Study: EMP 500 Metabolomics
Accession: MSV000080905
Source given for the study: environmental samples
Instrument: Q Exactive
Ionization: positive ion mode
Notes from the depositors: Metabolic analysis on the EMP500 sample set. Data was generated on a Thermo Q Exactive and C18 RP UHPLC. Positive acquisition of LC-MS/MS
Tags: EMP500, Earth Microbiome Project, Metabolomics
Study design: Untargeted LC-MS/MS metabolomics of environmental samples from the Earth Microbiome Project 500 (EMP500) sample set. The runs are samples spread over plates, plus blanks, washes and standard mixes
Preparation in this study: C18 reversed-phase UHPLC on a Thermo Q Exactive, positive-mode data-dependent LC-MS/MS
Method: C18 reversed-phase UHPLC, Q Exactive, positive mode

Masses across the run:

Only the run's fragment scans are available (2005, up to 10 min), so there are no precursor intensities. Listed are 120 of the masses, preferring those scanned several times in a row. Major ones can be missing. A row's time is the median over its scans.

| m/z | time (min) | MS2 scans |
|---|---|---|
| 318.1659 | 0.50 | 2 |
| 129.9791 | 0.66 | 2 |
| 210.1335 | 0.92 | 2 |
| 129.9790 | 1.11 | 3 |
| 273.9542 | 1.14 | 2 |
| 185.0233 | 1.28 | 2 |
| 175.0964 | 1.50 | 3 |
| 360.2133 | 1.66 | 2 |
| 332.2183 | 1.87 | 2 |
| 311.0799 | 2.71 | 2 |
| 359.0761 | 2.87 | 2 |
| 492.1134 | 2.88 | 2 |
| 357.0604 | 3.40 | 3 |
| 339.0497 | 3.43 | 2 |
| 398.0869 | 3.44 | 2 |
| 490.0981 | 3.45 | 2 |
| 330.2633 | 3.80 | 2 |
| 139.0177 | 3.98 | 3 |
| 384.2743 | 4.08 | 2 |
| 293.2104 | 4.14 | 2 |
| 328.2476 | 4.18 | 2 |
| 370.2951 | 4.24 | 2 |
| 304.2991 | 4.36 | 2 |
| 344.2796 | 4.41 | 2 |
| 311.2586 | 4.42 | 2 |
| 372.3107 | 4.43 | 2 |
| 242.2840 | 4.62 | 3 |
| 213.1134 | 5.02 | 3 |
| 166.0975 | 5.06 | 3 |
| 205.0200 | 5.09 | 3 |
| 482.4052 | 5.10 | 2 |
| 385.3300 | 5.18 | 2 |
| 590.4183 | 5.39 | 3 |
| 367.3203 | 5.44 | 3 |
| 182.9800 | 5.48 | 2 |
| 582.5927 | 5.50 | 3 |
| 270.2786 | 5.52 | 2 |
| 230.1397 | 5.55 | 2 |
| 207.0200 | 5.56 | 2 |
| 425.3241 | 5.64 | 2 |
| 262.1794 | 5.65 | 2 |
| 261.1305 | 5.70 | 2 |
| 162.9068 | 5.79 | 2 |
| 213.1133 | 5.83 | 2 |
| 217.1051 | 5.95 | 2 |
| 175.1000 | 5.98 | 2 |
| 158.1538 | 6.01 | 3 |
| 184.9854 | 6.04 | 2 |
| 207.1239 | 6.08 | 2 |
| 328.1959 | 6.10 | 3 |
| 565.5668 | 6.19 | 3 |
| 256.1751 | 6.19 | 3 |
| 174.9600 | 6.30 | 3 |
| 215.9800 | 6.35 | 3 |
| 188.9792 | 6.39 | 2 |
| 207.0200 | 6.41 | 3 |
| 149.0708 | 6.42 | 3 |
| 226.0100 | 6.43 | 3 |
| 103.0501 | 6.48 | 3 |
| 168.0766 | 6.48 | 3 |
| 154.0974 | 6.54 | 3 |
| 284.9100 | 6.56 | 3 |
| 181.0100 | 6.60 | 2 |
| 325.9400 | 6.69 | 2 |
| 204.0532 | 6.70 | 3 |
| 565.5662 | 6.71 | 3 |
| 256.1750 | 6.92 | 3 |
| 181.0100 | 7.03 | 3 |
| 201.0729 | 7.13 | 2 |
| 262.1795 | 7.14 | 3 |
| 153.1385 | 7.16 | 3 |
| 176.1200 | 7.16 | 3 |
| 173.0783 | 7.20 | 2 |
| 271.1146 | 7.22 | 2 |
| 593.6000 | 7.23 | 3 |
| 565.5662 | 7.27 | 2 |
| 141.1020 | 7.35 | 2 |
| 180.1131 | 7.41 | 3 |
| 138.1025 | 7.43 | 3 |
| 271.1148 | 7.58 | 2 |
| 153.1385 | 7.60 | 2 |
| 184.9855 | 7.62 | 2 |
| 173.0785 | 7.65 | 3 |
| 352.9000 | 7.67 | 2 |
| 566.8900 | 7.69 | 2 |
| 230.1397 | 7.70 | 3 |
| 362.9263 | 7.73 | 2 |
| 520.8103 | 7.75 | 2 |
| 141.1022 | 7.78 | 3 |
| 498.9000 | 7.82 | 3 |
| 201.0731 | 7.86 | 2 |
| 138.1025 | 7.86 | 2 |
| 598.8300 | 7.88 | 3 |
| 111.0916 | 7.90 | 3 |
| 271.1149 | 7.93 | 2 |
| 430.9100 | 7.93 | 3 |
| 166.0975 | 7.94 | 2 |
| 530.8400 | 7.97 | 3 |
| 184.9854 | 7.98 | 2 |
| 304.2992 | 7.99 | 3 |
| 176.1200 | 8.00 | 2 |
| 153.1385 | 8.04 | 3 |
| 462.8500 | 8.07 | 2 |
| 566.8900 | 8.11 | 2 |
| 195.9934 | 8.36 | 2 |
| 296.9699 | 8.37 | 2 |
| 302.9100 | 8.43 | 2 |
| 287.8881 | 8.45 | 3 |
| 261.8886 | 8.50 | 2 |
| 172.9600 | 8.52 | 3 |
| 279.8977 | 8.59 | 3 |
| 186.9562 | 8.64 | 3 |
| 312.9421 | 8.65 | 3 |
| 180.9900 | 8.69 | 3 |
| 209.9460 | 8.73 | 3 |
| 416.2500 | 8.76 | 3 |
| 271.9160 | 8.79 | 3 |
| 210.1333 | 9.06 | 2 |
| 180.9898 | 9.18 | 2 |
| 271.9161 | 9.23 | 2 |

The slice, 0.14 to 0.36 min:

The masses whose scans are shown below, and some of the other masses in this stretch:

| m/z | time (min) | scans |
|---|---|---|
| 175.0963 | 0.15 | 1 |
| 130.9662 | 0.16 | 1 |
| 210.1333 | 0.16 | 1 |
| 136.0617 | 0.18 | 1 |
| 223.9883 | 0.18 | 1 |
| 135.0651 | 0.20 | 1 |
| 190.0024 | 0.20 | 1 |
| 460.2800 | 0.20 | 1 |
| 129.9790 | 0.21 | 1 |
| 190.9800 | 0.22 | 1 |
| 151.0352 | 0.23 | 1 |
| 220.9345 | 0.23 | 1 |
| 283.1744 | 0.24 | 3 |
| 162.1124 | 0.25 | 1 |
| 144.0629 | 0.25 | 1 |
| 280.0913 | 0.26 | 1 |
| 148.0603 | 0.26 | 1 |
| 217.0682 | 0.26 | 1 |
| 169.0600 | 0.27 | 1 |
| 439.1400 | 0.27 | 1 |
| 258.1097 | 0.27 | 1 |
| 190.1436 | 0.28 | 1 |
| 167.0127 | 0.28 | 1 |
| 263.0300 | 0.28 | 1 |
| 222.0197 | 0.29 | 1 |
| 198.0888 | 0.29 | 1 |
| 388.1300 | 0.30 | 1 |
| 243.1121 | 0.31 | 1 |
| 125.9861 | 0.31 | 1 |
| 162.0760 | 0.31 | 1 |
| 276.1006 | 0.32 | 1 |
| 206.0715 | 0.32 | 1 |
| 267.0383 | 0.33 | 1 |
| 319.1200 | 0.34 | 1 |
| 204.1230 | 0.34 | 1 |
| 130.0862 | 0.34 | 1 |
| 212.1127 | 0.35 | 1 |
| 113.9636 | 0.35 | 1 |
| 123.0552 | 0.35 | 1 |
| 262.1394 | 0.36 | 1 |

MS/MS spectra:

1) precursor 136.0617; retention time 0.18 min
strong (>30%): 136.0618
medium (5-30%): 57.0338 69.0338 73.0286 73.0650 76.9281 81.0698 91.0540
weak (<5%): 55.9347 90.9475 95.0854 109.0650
Best ion formula, uncertain: C5H6N5+. A better scan would help confirm this.

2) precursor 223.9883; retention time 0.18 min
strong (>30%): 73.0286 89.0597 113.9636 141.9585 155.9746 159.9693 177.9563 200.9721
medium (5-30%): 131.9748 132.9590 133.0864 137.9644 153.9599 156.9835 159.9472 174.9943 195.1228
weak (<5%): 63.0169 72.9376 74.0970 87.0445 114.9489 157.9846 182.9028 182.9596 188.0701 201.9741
Likely inorganic or metal-containing ion.

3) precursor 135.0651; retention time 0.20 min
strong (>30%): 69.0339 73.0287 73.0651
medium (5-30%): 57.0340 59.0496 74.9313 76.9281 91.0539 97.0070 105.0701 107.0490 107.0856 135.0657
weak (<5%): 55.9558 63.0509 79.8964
C5H11O4+; most likely C5H10O4 as [M+H]+. No structure assigned.
Fragment ions: m/z 135.0657 C5H11O4+ precursor | m/z 73.0651 C4H9O+ (loss of CH2O3) | m/z 73.0287 C3H5O2+ (loss of C2H6O2) | m/z 69.0339 C4H5O+ | m/z 59.0496 C3H7O+ (loss of C2H4O3) | m/z 57.0340 C3H5O+ (loss of C2H6O3)
Ranked candidates for C5H10O4 [M+H]+: 2,5-Anhydro-xylitol, OCC1OCC(O)C1O, p=13% | oxane-3,4,5-triol, OC1COCC(O)C1O, p=11% | 1-(oxiran-2-yl)propane-1,2,3-triol, OCC(O)C(O)C1CO1, p=4% | none of these, p=72%

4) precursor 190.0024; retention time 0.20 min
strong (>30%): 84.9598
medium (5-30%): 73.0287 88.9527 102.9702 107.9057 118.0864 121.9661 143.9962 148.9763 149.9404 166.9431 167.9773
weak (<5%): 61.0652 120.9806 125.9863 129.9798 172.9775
Likely inorganic or metal-containing ion.

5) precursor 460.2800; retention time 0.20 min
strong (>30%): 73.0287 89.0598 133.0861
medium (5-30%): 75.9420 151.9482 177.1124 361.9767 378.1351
Tentatively decaethylene glycol, OCCOCCOCCOCCOCCOCCOCCOCCOCCOCCO (C20H42O11, [M+H]+). What was isolated is the M+1 isotope of that ion.

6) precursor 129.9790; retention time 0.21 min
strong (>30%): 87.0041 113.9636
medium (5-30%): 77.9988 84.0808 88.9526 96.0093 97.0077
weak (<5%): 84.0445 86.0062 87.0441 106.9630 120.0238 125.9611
Reads as nickel adduct ion (NiC3H6NO+). A better scan would help confirm this.

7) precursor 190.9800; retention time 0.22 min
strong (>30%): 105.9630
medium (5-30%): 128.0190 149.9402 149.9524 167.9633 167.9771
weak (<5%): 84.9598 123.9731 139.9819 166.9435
Likely inorganic or metal-containing ion.

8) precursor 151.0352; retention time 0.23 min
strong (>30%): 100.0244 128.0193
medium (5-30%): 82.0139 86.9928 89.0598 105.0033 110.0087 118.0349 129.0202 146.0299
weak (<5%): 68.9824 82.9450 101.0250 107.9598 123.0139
Reads as magnesium adduct ion (MgC5H7N2O2+).

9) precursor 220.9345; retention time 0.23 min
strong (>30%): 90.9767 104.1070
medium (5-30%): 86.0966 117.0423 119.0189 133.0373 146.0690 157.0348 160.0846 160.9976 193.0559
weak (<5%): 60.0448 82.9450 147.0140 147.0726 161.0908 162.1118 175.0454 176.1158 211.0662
Formula: undetermined. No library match.

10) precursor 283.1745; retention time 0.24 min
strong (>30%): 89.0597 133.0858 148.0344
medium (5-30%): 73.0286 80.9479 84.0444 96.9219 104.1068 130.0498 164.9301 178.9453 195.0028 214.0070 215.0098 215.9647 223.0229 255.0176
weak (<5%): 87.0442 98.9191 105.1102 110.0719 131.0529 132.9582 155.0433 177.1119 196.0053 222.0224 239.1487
Best ion formula, uncertain: C12H27O7+. Much of the strong signal is not assigned to this ion.

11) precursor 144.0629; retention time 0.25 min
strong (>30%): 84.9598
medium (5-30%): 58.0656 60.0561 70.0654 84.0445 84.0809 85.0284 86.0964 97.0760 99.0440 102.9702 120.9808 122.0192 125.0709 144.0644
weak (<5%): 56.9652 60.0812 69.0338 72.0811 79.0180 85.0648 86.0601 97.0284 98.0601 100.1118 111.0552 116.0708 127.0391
Likely inorganic or metal-containing ion. A better scan would help confirm this.

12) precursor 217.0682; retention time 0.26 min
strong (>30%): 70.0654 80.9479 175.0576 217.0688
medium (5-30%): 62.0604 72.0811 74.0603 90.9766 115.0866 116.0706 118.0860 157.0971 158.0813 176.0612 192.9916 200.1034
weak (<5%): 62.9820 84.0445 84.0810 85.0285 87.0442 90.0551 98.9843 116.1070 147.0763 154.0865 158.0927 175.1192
Losses from the precursor: C2H2O to 175.0576. Fragments with one fitting formula: 74.0603 C3H8NO+, 70.0654 C4H8N+, 62.0604 C2H8NO+. Formula: undetermined. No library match.

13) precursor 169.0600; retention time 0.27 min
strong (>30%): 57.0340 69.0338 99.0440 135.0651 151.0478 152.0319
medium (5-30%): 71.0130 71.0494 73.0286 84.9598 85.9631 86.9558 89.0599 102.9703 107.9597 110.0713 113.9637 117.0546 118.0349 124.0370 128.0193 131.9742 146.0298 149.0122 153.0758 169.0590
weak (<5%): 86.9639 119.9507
Best ion formula, uncertain: C7H9N2O3+.

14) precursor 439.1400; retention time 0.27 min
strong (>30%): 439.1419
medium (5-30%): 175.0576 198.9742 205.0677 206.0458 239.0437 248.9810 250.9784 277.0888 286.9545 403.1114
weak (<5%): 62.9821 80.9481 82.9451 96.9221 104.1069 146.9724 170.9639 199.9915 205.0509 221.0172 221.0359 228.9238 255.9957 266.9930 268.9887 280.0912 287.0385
Best ion formula, uncertain: C15H28NaO13+. A better scan would help confirm this.

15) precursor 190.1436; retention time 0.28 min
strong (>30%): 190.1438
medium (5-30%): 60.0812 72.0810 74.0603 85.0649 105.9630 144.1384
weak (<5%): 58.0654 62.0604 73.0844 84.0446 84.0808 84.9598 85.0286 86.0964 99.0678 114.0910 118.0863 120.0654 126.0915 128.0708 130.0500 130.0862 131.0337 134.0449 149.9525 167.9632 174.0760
Composition C9H20NO3+; not identified further.
Fragment ions: m/z 190.1438 C9H20NO3+ precursor | m/z 144.1384 C8H18NO+ (loss of CH2O2) | m/z 130.0862 C6H12NO2+ (loss of C3H8O) | m/z 128.0708 C6H10NO2+ | m/z 126.0915 C7H12NO+ | m/z 120.0654 C4H10NO3+ (loss of C5H10) | m/z 118.0863 C5H12NO2+ (loss of C4H8O) | m/z 114.0910 C6H12NO+ (loss of C3H8O2) | m/z 86.0964 C5H12N+ | m/z 85.0649 C5H9O+ | m/z 85.0286 C4H5O2+ | m/z 84.0808 C5H10N+ | m/z 84.0446 C4H6NO+ | m/z 74.0603 C3H8NO+ | m/z 72.0810 C4H10N+ | m/z 62.0604 C2H8NO+ | m/z 60.0812 C3H10N+ | m/z 58.0654 C3H8N+

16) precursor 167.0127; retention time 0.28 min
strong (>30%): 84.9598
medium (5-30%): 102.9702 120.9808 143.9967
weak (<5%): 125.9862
Likely inorganic or metal-containing ion.

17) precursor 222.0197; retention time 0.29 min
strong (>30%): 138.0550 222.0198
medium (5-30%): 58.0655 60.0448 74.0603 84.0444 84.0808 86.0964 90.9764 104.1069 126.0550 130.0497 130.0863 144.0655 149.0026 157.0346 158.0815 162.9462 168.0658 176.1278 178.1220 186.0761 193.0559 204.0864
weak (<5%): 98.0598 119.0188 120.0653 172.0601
Best ion formula, uncertain: C5H13KNO4S+. A better scan would help confirm this.

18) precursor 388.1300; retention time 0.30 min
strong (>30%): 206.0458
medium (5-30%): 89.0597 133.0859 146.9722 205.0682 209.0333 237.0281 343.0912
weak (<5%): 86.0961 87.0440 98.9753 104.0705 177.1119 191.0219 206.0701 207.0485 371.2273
Fragments with one fitting formula: 133.0859 C6H13O3+, 89.0597 C4H9O2+. Formula: undetermined. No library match.

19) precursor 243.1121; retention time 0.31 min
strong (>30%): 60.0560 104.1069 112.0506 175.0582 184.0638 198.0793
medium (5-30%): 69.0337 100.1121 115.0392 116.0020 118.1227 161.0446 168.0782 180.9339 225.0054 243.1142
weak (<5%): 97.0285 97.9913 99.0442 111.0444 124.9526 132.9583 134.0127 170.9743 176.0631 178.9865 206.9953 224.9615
Fragments with one fitting formula: 118.1227 C6H16NO+, 104.1069 C5H14NO+, 100.1121 C6H14N+, 69.0337 C4H5O+. Formula: undetermined. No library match.

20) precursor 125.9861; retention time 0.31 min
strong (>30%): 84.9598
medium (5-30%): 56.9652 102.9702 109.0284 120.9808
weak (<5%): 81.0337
Reads as calcium adduct ion (CaC3H4NO2+).

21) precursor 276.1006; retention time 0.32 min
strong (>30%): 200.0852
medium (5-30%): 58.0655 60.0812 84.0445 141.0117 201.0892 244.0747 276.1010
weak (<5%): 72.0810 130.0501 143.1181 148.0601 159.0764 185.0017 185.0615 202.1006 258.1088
Losses from the precursor: CH4O to 244.0747. Tentative formulas, best first: C10H18N3O4S+, score 0.64. The first would be C10H17N3O4S as [M+H]+. If C10H18N3O4S+: peaks explained: 244.0747 C9H14N3O3S+, 200.0852 C8H14N3OS+, 159.0764 C6H11N2O3+, 148.0601 C5H10NO4+, 141.0117 C5H5N2OS+, 84.0445 C4H6NO+, 60.0812 C3H10N+, 58.0655 C3H8N+. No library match.

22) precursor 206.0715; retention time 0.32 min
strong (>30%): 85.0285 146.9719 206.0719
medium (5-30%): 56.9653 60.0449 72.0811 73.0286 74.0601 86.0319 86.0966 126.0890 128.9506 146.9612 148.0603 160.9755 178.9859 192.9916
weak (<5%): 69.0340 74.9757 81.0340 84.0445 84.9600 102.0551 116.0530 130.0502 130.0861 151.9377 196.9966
Fragments with one fitting formula: 130.0502 C5H8NO3+, 81.0340 C5H5O+, 69.0340 C4H5O+, 60.0449 C2H6NO+. Formula: undetermined. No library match.

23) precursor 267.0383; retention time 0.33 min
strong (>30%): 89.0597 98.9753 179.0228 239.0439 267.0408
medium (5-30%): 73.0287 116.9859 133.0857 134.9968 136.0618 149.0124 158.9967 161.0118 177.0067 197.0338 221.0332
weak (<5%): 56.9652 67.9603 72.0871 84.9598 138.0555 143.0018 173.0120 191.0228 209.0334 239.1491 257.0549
Likely metal adduct ion.

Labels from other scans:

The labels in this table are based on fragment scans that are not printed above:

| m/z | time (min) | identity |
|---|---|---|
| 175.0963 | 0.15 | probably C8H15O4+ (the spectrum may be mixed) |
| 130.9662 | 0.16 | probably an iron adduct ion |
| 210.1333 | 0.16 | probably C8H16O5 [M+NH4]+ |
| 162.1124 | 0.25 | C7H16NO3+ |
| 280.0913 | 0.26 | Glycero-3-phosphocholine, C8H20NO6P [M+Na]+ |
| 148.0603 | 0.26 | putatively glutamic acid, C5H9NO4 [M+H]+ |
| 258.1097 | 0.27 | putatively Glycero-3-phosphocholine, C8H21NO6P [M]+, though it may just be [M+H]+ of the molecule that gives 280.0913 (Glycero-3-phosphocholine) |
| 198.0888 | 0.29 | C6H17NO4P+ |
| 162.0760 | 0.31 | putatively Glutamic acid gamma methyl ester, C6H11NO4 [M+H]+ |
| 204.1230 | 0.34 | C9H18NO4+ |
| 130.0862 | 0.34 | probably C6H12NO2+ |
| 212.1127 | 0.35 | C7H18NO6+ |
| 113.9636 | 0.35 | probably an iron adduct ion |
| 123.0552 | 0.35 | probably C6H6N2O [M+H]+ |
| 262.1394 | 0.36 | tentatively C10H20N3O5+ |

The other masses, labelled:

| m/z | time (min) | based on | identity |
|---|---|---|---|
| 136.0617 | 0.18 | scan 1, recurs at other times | tentatively C5H6N5+ (perhaps background, or a peak's tail) |
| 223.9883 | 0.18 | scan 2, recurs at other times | probably an inorganic or metal-containing ion (perhaps background, or a peak's tail) |
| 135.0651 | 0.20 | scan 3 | probably C5H10O4 [M+H]+ |
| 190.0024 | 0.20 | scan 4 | probably an inorganic or metal-containing ion |
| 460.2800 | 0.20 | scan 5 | perhaps an isotope peak of C20H43O11+ |
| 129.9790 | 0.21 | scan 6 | probably a nickel adduct ion |
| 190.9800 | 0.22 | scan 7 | probably an inorganic or metal-containing ion |
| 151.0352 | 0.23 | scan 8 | probably a magnesium adduct ion |
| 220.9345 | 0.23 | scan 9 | unknown |
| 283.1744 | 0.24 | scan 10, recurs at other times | tentatively C12H27O7+ (the spectrum may be mixed) (perhaps background, or a peak's tail) |
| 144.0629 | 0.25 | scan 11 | probably an inorganic or metal-containing ion |
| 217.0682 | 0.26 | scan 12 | unknown |
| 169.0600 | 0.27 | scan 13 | tentatively C7H9N2O3+ |
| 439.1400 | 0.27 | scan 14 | tentatively C15H28NaO13+ |
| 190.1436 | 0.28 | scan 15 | C9H20NO3+ |
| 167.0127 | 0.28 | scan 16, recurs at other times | probably an inorganic or metal-containing ion (perhaps background, or a peak's tail) |
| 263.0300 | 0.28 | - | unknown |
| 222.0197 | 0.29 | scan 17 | tentatively C5H13KNO4S+ |
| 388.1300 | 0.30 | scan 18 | unknown |
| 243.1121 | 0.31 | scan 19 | unknown |
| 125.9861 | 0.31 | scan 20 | probably a calcium adduct ion |
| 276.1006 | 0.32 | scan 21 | unknown |
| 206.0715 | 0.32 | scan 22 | unknown |
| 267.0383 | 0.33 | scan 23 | probably a metal adduct ion |
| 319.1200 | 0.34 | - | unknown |